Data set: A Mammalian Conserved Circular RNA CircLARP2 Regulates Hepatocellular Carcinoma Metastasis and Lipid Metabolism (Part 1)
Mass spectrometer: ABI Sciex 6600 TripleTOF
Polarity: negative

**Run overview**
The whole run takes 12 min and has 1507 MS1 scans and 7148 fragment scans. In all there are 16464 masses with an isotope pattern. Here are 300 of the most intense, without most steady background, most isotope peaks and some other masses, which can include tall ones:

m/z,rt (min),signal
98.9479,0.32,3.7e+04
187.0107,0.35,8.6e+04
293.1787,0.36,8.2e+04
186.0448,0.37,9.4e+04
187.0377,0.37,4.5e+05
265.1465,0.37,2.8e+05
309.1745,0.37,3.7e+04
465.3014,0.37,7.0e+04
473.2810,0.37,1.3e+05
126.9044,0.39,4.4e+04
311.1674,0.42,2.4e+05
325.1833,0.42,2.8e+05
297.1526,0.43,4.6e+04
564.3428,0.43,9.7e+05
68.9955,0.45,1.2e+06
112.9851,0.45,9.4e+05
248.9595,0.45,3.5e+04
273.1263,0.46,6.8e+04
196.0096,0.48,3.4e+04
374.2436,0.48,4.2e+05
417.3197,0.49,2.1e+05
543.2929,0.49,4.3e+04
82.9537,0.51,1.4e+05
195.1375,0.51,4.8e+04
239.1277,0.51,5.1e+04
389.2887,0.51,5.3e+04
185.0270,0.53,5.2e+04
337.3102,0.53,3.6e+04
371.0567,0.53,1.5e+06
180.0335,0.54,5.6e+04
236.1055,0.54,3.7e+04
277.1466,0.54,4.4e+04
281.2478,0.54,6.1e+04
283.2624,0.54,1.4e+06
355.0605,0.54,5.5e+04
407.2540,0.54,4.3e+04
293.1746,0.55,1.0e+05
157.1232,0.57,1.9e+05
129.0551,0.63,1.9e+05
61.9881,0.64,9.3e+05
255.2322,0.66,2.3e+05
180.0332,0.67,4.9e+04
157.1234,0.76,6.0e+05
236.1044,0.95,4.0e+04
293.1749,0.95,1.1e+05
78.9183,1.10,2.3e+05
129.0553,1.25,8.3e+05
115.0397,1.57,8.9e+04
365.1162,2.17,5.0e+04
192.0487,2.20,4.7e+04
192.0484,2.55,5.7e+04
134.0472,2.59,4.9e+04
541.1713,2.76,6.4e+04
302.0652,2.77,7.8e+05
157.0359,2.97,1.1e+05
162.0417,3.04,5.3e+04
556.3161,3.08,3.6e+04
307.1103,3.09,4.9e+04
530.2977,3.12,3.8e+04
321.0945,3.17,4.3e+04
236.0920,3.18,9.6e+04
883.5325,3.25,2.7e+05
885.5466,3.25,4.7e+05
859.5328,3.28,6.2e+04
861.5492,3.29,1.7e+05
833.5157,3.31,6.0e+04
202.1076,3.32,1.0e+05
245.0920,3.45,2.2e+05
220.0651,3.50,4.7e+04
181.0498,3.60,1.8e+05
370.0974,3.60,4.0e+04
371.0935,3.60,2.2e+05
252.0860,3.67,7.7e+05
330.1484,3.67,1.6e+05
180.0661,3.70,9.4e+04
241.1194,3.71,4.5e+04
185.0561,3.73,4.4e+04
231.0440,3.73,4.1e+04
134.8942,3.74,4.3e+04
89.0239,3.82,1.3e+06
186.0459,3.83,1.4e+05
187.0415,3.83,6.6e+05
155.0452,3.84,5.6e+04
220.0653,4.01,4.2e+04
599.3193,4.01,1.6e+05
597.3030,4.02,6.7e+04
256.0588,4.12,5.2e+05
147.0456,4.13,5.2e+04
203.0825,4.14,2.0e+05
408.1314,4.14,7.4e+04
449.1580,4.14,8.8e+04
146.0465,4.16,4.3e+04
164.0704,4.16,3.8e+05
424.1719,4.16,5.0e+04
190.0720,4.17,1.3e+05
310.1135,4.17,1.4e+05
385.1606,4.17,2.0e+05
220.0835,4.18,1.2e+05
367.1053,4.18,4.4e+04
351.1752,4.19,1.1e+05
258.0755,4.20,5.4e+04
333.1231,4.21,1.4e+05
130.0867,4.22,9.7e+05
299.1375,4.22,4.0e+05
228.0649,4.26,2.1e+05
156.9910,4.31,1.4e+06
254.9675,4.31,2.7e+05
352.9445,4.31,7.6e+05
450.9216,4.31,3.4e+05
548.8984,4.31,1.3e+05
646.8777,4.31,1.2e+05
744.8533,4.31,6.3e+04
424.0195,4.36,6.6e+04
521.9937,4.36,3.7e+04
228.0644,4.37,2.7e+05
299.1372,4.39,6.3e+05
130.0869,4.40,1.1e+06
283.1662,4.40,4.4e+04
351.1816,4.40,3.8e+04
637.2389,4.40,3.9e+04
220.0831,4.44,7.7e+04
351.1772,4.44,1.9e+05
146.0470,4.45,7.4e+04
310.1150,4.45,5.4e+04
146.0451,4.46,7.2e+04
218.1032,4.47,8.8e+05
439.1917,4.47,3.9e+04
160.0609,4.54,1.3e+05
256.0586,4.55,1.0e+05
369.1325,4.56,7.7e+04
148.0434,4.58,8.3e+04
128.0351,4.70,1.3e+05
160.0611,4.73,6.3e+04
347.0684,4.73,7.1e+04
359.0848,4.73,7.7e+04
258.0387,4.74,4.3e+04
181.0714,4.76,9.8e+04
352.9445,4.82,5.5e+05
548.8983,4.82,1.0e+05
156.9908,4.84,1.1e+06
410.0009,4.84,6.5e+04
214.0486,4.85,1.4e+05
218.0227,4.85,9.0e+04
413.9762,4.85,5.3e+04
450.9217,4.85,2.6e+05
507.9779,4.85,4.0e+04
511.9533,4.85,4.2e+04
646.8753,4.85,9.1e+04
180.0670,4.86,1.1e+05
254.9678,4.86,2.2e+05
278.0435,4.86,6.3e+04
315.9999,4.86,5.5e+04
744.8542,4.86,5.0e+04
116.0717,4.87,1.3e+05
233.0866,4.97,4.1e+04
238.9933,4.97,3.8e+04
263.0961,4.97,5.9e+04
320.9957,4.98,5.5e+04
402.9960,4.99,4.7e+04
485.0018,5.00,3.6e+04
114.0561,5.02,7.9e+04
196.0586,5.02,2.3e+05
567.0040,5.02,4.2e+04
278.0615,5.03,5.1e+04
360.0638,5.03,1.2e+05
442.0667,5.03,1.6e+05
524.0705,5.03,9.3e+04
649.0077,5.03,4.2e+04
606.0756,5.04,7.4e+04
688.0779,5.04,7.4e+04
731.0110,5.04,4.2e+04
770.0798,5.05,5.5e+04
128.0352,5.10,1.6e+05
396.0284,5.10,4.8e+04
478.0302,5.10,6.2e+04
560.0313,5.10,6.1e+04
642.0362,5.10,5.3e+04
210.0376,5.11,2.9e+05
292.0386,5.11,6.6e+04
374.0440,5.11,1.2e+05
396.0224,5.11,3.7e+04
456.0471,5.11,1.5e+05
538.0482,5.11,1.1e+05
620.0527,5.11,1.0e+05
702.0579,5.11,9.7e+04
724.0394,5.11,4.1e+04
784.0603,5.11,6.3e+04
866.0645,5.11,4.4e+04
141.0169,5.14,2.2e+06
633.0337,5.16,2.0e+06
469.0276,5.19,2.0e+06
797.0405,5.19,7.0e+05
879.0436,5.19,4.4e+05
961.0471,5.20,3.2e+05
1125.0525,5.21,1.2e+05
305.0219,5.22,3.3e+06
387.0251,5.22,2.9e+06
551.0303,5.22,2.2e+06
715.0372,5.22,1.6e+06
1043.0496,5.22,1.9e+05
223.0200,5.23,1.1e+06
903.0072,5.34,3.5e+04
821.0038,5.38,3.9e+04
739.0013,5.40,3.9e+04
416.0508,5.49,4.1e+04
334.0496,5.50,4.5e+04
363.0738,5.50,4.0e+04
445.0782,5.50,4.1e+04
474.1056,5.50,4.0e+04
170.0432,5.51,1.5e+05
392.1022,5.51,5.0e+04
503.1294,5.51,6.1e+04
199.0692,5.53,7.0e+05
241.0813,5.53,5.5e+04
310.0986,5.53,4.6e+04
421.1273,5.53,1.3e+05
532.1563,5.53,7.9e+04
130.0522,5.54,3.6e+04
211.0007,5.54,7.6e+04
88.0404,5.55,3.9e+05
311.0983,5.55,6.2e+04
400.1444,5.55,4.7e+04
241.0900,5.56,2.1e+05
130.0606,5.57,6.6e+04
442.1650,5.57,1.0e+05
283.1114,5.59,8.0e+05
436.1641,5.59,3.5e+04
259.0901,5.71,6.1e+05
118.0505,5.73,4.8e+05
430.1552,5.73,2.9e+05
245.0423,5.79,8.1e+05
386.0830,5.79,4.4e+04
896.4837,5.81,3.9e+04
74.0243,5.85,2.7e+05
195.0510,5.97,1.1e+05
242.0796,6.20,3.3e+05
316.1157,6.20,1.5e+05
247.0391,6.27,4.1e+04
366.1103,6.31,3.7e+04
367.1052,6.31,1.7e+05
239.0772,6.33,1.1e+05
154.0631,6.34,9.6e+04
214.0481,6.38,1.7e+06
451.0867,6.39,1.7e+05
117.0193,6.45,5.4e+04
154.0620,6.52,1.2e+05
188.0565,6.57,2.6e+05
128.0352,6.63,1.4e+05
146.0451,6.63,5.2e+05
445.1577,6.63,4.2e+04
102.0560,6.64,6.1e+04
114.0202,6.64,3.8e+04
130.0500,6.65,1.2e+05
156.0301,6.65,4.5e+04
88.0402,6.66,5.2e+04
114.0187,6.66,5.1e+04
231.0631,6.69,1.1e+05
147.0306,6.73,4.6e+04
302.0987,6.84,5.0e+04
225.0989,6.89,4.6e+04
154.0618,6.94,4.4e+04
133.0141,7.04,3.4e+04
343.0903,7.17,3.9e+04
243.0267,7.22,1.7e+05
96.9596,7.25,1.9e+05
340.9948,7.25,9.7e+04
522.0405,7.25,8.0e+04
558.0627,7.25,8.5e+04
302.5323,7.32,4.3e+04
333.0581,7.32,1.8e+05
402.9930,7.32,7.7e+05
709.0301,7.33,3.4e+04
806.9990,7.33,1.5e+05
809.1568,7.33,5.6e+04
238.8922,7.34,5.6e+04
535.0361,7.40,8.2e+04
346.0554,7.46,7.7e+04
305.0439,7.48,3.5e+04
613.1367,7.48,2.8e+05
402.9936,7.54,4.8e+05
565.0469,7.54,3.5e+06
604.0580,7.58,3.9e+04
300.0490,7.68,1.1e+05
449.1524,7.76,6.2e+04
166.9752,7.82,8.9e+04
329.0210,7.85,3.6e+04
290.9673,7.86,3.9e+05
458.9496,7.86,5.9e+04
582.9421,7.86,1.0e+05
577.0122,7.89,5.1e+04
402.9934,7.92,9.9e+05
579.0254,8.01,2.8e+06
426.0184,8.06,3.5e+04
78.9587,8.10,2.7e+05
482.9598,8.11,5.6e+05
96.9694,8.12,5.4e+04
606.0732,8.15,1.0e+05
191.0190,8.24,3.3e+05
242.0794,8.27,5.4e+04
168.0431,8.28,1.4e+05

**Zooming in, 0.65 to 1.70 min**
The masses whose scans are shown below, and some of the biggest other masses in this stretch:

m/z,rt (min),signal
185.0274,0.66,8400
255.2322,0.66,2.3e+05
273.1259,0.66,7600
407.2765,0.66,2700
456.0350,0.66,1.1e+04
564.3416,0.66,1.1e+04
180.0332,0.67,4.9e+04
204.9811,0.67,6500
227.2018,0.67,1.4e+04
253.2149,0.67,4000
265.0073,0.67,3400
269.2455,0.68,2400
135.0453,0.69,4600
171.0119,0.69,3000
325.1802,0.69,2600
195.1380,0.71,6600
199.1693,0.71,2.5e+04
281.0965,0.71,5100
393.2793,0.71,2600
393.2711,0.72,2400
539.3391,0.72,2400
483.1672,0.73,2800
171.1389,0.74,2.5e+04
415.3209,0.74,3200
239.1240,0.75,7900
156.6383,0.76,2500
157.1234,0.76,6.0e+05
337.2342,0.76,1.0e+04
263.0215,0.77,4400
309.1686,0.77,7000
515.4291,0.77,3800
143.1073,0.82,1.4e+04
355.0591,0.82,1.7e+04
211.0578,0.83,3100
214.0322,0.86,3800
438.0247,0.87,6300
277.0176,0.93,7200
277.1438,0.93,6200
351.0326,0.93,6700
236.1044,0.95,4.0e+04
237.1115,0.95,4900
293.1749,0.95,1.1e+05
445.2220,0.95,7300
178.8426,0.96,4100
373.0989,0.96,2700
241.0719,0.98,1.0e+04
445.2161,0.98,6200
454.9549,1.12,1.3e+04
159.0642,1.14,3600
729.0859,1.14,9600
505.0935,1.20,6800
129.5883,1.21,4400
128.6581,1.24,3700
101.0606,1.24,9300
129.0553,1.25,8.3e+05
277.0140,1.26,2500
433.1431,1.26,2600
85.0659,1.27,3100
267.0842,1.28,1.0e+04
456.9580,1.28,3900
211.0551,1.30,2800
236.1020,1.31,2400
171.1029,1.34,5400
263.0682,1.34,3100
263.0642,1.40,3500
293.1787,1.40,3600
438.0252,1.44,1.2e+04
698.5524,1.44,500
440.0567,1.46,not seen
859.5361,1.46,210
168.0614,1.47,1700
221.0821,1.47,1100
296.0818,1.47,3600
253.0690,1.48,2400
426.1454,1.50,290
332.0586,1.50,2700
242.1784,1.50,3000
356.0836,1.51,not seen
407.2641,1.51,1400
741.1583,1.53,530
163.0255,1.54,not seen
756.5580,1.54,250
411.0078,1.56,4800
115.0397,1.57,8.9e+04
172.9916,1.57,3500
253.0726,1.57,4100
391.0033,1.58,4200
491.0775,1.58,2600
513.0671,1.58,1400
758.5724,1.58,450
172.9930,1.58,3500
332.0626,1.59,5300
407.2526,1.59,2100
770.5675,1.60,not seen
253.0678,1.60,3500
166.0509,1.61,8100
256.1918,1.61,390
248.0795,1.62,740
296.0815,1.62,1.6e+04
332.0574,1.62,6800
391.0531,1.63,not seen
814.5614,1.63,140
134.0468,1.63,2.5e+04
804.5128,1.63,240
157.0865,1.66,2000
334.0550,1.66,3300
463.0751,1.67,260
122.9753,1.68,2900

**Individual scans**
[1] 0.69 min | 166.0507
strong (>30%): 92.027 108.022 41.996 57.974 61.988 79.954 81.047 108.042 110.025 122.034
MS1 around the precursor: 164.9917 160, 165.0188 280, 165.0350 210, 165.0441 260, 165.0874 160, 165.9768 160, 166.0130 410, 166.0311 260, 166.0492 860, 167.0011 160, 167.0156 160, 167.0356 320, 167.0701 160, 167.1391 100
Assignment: Best ion formula, uncertain: C8H8NO3-. (p = 0.80).
Peaks: 110.025 = C5H4NO2- (C3H4O lost)

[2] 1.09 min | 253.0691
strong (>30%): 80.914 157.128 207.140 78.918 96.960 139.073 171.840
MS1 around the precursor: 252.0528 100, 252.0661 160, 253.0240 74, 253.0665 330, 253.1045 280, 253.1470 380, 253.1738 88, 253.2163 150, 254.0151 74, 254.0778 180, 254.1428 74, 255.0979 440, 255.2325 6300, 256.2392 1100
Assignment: Best ion formula, uncertain: C10H12F3O4-. Another ion of the same compound would help confirm this. Some main peaks are unassigned, so the spectrum may be mixed. The spectrum may be mixed.

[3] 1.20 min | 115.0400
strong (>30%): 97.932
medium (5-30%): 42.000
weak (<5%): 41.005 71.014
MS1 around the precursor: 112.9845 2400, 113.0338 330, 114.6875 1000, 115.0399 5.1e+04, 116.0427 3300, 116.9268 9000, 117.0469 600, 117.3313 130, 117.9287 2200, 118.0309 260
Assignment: Ion C5H7O3-, likely [M-H]- of C5H8O3; structure open. Some main peaks are unassigned, so the spectrum may be mixed.

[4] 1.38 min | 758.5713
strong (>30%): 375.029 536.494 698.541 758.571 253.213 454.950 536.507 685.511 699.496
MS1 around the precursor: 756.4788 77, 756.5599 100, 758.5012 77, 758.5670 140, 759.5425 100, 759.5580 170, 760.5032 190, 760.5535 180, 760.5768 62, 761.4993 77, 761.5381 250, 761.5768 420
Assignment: Best ion formula, uncertain: C42H81NO8P-. (p = 0.74) The spectrum may be mixed.
Peaks: 758.571 = C42H81NO8P- (precursor); 699.496 = C39H72O8P- (C3H9N lost); 698.541 = C40H77NO6P- (C2H4O2 lost); 685.511 = C39H74O7P- (C3H7NO lost); 536.507 = C34H66NO3-

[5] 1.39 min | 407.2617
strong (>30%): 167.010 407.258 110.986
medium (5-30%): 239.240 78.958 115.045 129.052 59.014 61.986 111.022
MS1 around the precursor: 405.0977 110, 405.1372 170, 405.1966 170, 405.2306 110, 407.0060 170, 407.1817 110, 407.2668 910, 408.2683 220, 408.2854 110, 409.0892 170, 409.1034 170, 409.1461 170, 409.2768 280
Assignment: Ion C20H40O6P-, likely [M-H]- of C20H41O6P; structure open. (p = 0.91).
Ranked candidates for C20H41O6P [M-H]-: CCCCCCCCCCCCCCC=COCC(O)COP(=O)(O)OC (in silico): 17%; something else: 83%
Peaks: 407.258 = C20H40O6P- (precursor); 239.240 = C16H31O- (C4H9O5P lost); 167.010 = C4H8O5P-; 111.022 = C2H8O3P-; 110.986 = CH4O4P-; 78.958 = O3P-; 59.014 = C2H3O2-

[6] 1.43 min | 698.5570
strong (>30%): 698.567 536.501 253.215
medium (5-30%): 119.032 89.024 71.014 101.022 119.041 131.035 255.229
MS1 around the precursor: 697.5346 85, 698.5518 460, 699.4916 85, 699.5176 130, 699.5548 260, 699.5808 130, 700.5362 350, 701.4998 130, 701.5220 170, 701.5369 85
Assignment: A weak lead: HexCer 34:1;O2, C40H77NO8, [M-H]-. This scan alone may not settle the call. (p = 0.69).
Peaks: 536.501 = C34H66NO3- (C6H10O5 lost); 253.215 = C16H29O2-; 131.035 = C5H7O4-; 89.024 = C3H5O3-; 71.014 = C3H3O2-

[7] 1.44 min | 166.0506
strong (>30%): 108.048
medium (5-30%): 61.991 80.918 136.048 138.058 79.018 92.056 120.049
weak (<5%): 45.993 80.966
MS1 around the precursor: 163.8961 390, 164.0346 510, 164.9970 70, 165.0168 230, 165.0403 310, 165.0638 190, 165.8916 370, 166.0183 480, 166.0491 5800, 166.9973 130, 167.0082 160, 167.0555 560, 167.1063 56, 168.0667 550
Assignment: Composition C8H8NO3-; not identified further. This scan alone may not settle the call. Some main peaks are unassigned, so the spectrum may be mixed.

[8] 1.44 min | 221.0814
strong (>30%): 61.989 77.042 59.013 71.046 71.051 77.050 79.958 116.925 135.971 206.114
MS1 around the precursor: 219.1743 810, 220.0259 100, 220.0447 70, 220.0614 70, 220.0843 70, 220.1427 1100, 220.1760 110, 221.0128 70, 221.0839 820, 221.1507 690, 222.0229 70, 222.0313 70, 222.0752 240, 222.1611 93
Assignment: Best ion formula, uncertain: C12H13O4-. Some main peaks are unassigned, so the spectrum may be mixed. The spectrum may be mixed.

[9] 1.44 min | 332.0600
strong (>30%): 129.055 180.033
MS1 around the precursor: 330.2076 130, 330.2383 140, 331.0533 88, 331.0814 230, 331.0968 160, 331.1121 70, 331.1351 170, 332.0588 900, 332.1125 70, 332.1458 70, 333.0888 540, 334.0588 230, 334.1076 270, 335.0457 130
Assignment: [M+Cl]- of C11H15N5O3S; probably 5'-methylthioadenosine, CSCC1OC(n2cnc3c(N)ncnc32)C(O)C1O or a near isomer. Another ion of the same compound would help confirm this. (p = 0.73).
Peaks: 129.055 = C6H9O3-

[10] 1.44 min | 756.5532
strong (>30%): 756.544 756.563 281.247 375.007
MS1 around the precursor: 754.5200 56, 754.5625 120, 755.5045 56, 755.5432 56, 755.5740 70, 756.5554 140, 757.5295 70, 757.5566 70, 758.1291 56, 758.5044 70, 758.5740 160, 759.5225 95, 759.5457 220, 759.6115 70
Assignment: A weak lead: PC 34:2, C42H80NO8P, [M-H]-. Another ion of the same compound would help confirm this. (p = 0.64).
Peaks: 756.563 = C42H79NO8P- (precursor); 281.247 = C18H33O2-

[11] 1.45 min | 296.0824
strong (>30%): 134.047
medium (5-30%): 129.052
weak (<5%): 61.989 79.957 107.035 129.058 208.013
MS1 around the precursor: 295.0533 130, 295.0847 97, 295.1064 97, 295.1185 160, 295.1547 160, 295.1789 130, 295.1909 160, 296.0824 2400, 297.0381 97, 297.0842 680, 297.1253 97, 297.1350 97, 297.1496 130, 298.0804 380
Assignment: Elutes with scan 9, and together they fit one molecule, C11H15N5O3S, as [M+Cl]- there and [M-H]- here. Tentatively 5'-methylthioadenosine, CSCC1OC(n2cnc3c(N)ncnc32)C(O)C1O (C11H15N5O3S, [M-H]-). (p = 0.51).
Ranked candidates for C11H15N5O3S [M-H]-: 5'-methylthioadenosine, CSCC1OC(n2cnc3c(N)ncnc32)C(O)C1O: 51%; something else: 49%
Peaks: 134.047 = C5H4N5- (C6H10O3S lost)

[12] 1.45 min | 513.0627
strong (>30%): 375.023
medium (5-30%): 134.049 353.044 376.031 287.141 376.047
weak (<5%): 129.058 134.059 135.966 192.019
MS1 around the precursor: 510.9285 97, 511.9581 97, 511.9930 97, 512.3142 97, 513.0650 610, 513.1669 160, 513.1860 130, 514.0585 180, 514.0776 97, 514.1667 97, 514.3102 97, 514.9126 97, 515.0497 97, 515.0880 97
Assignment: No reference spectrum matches. Ranked ion formulas (unconfirmed): C20H21N2O10S2-, score 0.09.

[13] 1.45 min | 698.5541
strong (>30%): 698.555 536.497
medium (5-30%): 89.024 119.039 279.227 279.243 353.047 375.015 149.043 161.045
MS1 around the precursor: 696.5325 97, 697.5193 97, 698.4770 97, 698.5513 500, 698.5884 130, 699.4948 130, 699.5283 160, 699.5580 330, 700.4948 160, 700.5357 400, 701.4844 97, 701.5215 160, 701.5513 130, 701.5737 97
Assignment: Ion C40H76NO8-, likely [M-H]- of C40H77NO8; structure open.

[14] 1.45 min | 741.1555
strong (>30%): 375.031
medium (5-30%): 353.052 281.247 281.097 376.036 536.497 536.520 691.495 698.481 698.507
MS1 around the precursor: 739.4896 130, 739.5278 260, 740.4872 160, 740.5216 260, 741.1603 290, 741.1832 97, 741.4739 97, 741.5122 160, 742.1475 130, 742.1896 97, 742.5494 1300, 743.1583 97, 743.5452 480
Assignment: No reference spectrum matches. Ranked ion formulas (unconfirmed): C31H33O21-, score 0.22. The spectrum may be mixed.

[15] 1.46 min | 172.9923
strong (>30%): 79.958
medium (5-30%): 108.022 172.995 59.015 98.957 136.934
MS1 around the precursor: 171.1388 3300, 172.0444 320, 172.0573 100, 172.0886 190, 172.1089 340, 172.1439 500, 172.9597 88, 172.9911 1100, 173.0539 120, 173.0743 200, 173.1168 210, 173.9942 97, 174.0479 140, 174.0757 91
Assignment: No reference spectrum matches. Ranked ion formulas (unconfirmed): C6H5O4S-, score 0.45. By mass alone: 59.015 C2H3O2-.

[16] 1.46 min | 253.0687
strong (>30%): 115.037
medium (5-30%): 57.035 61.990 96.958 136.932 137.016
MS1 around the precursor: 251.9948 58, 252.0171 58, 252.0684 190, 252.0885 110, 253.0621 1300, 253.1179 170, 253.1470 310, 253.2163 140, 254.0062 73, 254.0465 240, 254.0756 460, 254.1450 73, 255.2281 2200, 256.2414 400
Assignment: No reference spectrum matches. No confident formula. By mass alone: 57.035 C3H5O-.

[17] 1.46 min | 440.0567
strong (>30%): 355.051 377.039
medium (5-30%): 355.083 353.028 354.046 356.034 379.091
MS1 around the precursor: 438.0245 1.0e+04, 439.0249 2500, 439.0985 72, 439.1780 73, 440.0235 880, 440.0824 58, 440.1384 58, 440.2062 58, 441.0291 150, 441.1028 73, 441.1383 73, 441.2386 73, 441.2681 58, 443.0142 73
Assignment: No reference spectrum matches. Ranked ion formulas (unconfirmed): C20H14N3O7S-, score 0.13.

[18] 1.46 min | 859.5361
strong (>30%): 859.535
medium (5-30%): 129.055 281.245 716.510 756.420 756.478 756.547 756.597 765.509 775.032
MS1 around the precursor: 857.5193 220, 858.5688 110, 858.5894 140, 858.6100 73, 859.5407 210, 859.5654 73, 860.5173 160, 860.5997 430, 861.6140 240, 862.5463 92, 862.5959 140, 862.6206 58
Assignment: Best ion formula, uncertain: C45H80O13P-.

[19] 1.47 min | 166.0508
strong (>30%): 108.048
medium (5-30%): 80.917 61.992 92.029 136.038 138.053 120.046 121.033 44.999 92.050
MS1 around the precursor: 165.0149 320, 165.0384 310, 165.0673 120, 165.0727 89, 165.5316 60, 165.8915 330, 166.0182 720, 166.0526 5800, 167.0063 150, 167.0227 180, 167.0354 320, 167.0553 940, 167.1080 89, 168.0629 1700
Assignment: Composition C8H8NO3-; not identified further. This scan alone may not settle the call. Some main peaks are unassigned, so the spectrum may be mixed.

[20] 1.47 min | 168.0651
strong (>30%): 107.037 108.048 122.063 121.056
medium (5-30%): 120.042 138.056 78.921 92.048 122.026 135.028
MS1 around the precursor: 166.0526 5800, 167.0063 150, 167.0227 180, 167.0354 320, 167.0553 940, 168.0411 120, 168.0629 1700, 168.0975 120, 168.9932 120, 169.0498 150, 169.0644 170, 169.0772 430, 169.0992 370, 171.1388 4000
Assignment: Best ion formula, uncertain: C8H10NO3-. Another ion of the same compound would help confirm this.

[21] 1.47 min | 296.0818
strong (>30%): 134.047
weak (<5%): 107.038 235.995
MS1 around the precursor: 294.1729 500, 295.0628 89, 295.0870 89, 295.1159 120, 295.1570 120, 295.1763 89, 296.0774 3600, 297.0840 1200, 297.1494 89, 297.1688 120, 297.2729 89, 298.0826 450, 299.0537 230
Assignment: Tentatively 5'-methylthioadenosine, CSCC1OC(n2cnc3c(N)ncnc32)C(O)C1O (C11H15N5O3S, [M-H]-). (p = 0.52).
Ranked candidates for C11H15N5O3S [M-H]-: 5'-methylthioadenosine, CSCC1OC(n2cnc3c(N)ncnc32)C(O)C1O: 52%; something else: 48%
Peaks: 134.047 = C5H4N5- (C6H10O3S lost)

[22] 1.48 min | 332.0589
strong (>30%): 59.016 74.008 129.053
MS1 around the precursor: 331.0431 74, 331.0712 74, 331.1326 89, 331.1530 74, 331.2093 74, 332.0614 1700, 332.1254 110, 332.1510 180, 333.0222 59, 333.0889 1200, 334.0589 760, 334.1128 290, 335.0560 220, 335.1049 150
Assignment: Composition C11H15ClN5O3S-; not identified further. Another ion of the same compound would help confirm this. (p = 0.98).
Peaks: 74.008 = C2H4NS-

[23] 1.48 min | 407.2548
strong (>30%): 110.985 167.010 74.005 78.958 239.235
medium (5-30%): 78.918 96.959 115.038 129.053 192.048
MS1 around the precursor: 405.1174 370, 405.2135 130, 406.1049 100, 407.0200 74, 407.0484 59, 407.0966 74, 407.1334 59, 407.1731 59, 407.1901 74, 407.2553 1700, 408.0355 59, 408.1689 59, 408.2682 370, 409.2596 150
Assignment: Ion C20H40O6P-, likely [M-H]- of C20H41O6P; structure open. (p = 0.88).
Ranked candidates for C20H41O6P [M-H]-: CCCCCCCCCCCCCCC=COCC(O)COP(=O)(O)OC (in silico): 17%; something else: 83%
Peaks: 239.235 = C16H31O- (C4H9O5P lost); 167.010 = C4H8O5P-; 115.038 = C5H7O3-; 110.985 = CH4O4P-; 78.958 = O3P-

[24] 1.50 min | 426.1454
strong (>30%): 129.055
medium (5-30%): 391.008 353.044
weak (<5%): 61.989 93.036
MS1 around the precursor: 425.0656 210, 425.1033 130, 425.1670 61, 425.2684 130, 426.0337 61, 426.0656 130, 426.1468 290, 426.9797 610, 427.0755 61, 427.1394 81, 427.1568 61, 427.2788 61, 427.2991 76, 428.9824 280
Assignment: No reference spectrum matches. No confident formula. The spectrum may be mixed.

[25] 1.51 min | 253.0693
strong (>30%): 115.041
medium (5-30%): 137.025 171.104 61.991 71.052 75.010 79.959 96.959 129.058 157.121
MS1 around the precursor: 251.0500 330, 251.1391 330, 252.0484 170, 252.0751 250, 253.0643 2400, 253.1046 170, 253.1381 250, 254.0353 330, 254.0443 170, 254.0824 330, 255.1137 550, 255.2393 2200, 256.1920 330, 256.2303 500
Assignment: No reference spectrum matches. No confident formula. By mass alone: 75.010 C2H3O3-.

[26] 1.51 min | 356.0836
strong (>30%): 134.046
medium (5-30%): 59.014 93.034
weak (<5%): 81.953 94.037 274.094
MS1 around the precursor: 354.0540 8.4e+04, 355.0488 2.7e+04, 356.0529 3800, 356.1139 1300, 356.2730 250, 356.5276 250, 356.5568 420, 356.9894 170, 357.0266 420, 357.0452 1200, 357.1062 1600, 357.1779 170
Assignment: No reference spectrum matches. Ranked ion formulas (unconfirmed): C14H19N3O4PS-, score 0.08. By mass alone: 59.014 C2H3O2-.

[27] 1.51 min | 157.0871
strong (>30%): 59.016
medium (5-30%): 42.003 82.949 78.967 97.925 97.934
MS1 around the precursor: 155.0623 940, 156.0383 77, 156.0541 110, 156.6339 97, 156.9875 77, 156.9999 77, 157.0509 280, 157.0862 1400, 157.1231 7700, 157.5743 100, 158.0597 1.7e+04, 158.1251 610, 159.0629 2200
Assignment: Best ion formula, uncertain: C8H13O3-. Some main peaks are unassigned, so the spectrum may be mixed. The spectrum may be mixed.

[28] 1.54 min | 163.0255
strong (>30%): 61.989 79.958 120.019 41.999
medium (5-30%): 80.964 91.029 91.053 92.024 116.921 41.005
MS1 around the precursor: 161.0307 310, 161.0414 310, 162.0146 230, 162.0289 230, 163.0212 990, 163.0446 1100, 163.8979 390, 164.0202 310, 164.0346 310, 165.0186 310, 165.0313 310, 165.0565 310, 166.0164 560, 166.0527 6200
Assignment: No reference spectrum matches. No confident formula. Mass differences fit HNCO to 120.019.

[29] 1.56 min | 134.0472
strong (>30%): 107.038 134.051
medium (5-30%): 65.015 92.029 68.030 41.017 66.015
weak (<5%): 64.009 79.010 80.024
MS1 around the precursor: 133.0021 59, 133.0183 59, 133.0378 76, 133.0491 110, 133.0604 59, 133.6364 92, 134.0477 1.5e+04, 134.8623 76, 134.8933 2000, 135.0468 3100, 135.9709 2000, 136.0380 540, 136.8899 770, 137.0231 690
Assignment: [M-H]- of Adenine (C5H5N5); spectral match. c12ncnc(N)c1nc[nH]2 Isomers are not excluded. (Imidazopyrimidines).
Peaks: 65.015 = C3HN2- (C2H3N3 lost)

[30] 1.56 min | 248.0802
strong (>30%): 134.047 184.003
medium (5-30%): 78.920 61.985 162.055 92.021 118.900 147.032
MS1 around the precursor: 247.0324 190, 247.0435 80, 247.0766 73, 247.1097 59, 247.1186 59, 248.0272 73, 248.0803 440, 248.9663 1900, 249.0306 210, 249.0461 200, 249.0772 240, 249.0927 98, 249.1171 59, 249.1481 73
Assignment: Ion C10H10N5O3-, likely [M-H]- of C10H11N5O3; structure open. This scan alone may not settle the call. (p = 0.84).
Ranked candidates for C10H11N5O3 [M-H]-: Nc1ncnc2c1ncn2C1OC(CO)C2OC21: 9%; 5-(6-aminopurin-9-yl)-3-hydroxyoxolane-2-carbaldehyde, Nc1ncnc2c1ncn2C1CC(O)C(C=O)O1: 6%; Nc1ncnc2c3n(nc12)CC1OC3C(O)C1O: 6%; 8,5'-Cyclo-2'-deoxyadenosine, Nc1ncnc2c1nc1n2C2CC(O)C(O2)C1O: 5%; 5-(6-aminopurin-9-yl)-4-hydroxyoxolane-2-carbaldehyde, Nc1ncnc2c1ncn2C1OC(C=O)CC1O: 3%; something else: 71%
Peaks: 134.047 = C5H4N5- (C5H6O3 lost)

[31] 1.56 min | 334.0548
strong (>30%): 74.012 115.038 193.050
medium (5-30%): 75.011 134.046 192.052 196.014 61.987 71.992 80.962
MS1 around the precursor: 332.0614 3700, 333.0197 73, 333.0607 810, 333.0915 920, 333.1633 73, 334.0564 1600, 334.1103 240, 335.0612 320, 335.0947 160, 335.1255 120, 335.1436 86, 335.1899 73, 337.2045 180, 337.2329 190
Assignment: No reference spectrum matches. No confident formula.

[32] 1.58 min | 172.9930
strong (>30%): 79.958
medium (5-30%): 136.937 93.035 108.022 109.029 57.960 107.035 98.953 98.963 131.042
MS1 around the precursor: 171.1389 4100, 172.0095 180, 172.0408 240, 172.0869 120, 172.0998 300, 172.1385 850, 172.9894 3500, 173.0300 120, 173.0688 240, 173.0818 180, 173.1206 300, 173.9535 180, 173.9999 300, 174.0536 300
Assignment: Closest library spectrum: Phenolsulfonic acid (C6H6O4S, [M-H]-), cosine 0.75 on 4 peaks; too weak to name it. Ranked ion formulas (unconfirmed): C6H5O4S-, score 0.42. Mass differences fit SO3 to 93.035.

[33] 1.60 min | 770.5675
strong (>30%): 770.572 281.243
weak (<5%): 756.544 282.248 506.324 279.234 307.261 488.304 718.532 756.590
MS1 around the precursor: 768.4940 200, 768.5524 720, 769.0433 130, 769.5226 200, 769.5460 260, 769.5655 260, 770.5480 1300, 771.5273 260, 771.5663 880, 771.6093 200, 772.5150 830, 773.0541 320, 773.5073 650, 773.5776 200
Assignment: Best ion formula, uncertain: C43H81NO8P-. This scan alone may not settle the call. (p = 0.79).
Ranked candidates for C43H82NO8P [M-H]-: CCCCCCCCC=CCCCCCCCC(=O)OCC(COP(=O)(O)OCCNCC)OC(=O)CCCCCCCC=CCCCCCCCC: 9%; CCCCCCCCC=CCCCCCCCC(=O)OC(COC=CCCCCCCCCCCCC)COP(=O)(O)OCCNC(=O)CCCCC: 4%; CCCCCCC=CCCCCCCCCCC(=O)OC(COC=CCCCCCCCCCCCC)COP(=O)(O)OCCNC(=O)CCCCC: 3%; something else: 84%
Peaks: 770.572 = C43H81NO8P- (precursor); 506.324 = C25H49NO7P-

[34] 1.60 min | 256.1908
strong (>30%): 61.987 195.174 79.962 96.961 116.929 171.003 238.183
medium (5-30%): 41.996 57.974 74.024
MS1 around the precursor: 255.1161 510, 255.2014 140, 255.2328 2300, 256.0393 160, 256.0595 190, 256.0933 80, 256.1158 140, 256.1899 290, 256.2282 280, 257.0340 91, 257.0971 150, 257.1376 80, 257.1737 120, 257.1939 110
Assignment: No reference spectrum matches. No confident formula. By mass alone: 74.024 C2H4NO2-. The spectrum may be mixed.

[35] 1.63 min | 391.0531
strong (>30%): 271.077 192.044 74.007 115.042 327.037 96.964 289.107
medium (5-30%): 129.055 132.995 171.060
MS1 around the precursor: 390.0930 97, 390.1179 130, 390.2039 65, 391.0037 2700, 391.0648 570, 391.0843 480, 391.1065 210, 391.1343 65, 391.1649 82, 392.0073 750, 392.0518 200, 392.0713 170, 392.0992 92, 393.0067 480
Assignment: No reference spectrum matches. Ranked ion formulas (unconfirmed): C16H15N4O4S2-, score 0.19. Mass differences fit CH2O2 + H2O to 327.037.

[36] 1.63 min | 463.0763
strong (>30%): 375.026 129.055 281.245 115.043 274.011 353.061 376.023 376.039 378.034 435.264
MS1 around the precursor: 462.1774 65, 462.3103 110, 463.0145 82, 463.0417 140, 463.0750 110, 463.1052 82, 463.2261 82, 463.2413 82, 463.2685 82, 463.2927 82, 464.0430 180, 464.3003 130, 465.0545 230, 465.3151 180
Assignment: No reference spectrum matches. No confident formula. The spectrum may be mixed.

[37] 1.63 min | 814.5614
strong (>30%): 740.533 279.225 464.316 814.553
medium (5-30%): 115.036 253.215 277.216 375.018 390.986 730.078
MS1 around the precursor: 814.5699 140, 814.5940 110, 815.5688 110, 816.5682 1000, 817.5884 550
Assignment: Composition C44H81NO10P-; not identified further.

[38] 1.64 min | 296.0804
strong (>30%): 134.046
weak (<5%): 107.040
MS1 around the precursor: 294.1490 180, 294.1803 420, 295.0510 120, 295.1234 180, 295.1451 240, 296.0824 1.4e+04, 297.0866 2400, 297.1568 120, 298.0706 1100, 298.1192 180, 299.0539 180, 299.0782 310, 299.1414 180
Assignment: This mass peaks at the same time as that of scan 9, and the two masses fit one molecule, C11H15N5O3S, as [M+Cl]- there and [M-H]- here. Tentatively 5'-methylthioadenosine, CSCC1OC(n2cnc3c(N)ncnc32)C(O)C1O (C11H15N5O3S, [M-H]-). (p = 0.52).
Ranked candidates for C11H15N5O3S [M-H]-: 5'-methylthioadenosine, CSCC1OC(n2cnc3c(N)ncnc32)C(O)C1O: 52%; something else: 48%
Peaks: 134.046 = C5H4N5- (C6H10O3S lost)

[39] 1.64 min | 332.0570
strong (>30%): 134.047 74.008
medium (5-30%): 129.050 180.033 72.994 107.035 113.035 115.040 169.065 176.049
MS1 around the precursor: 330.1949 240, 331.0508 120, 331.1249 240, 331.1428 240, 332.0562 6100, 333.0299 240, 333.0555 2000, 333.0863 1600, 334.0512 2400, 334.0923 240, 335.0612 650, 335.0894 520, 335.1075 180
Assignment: [M+Cl]- of C11H15N5O3S; a weak lead is 5'-methylthioadenosine, CSCC1OC(n2cnc3c(N)ncnc32)C(O)C1O or something close to it. Another ion of the same compound would help confirm this. (p = 0.57).
Peaks: 129.050 = C5H9N2S-; 115.040 = C5H7O3-; 113.035 = C4H5N2O2-; 107.035 = C4H3N4-; 74.008 = C2H4NS-; 72.994 = C2HO3-

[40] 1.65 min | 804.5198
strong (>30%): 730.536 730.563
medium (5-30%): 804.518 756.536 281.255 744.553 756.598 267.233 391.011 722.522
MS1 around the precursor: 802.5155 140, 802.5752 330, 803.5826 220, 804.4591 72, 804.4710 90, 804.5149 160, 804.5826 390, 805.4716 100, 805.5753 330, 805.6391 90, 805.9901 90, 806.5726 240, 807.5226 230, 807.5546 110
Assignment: Best ion formula, uncertain: C45H75NO9P-. The spectrum may be mixed.

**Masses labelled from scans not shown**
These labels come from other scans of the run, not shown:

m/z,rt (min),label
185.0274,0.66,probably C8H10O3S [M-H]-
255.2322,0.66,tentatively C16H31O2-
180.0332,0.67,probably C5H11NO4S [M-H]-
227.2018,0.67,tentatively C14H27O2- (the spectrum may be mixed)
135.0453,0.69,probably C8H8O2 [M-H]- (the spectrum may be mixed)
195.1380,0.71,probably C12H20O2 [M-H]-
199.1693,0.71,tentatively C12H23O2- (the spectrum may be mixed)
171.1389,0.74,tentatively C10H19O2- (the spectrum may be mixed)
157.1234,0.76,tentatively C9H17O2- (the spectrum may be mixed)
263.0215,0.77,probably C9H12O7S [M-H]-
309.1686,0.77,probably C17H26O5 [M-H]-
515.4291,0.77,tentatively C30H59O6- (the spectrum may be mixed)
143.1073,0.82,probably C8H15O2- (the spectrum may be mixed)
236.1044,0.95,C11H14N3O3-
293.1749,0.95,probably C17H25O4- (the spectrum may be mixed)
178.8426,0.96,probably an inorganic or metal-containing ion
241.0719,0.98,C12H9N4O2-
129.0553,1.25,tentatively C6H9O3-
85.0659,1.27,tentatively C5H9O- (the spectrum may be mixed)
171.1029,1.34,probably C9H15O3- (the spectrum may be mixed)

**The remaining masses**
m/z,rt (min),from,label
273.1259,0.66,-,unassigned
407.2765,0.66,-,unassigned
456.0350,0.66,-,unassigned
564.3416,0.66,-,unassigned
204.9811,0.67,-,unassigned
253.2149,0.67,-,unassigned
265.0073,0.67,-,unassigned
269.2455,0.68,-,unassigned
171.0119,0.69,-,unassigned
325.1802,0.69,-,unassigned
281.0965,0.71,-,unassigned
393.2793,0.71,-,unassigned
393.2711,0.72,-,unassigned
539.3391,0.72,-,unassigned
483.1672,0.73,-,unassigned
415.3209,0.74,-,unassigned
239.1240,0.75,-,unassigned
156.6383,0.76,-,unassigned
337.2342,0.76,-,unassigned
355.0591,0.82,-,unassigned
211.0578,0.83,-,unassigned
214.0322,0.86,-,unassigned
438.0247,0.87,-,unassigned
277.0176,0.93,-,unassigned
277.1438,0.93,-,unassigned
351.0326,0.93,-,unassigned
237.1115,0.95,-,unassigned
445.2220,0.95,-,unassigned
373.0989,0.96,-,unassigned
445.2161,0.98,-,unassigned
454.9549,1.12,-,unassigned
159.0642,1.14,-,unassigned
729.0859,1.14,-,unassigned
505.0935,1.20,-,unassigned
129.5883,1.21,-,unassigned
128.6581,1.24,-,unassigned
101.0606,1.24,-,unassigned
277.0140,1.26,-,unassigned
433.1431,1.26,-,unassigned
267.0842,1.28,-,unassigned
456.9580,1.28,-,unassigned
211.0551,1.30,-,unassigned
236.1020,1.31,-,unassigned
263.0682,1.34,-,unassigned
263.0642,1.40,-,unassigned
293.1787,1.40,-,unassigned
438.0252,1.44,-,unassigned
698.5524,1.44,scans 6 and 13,"tentatively HexCer 34:1;O2, C40H77NO8 [M-H]-"
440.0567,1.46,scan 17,unassigned
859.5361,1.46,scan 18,tentatively C45H80O13P-
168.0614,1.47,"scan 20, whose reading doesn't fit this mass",unassigned
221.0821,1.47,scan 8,tentatively C12H13O4- (the spectrum may be mixed)
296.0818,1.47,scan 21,"tentatively 5'-methylthioadenosine, C11H15N5O3S [M-H]-"
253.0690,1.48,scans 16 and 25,unassigned
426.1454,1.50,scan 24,unassigned
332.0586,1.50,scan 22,probably C11H15ClN5O3S-
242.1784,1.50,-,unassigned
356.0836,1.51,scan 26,unassigned
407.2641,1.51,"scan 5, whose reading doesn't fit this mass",unassigned
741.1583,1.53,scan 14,unassigned
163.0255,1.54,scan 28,unassigned
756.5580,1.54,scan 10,"tentatively PC 34:2, C42H80NO8P [M-H]-"
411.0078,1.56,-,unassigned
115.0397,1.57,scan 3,probably C5H8O3 [M-H]- (the spectrum may be mixed)
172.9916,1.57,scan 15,unassigned
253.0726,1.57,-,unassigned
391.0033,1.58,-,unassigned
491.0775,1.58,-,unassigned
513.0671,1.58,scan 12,unassigned
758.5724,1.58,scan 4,tentatively C42H81NO8P- (the spectrum may be mixed)
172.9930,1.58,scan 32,unassigned
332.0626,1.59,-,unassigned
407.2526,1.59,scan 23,probably C20H41O6P [M-H]-
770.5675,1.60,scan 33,"tentatively C43H81NO8P- (not in the survey scan, so doubtful)"
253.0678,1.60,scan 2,tentatively C10H12F3O4- (the spectrum may be mixed)
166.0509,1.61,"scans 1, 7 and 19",tentatively C8H8NO3-
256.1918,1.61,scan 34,unassigned
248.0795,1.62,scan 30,probably C10H11N5O3 [M-H]-
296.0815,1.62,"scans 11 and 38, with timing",probably [M-H]- of the molecule that gives 332.0574 (likely 5'-methylthioadenosine or an isomer)
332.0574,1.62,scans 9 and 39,"likely 5'-methylthioadenosine or an isomer, C11H15N5O3S [M+Cl]-"
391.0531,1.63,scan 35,unassigned
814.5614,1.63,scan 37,probably C44H81NO10P-
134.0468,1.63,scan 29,"putatively Adenine, C5H5N5 [M-H]-"
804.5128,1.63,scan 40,tentatively C45H75NO9P- (the spectrum may be mixed)
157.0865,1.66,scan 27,tentatively C8H13O3- (the spectrum may be mixed)
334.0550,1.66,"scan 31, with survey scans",probably an isotope peak of 332.0574
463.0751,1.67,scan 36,unassigned
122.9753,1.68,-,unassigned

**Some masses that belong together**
- At 1.62 min, 2 masses probably come from one molecule, likely 5'-methylthioadenosine or an isomer (C11H15N5O3S): 332.0574 [M+Cl]- and 296.0815 [M-H]-.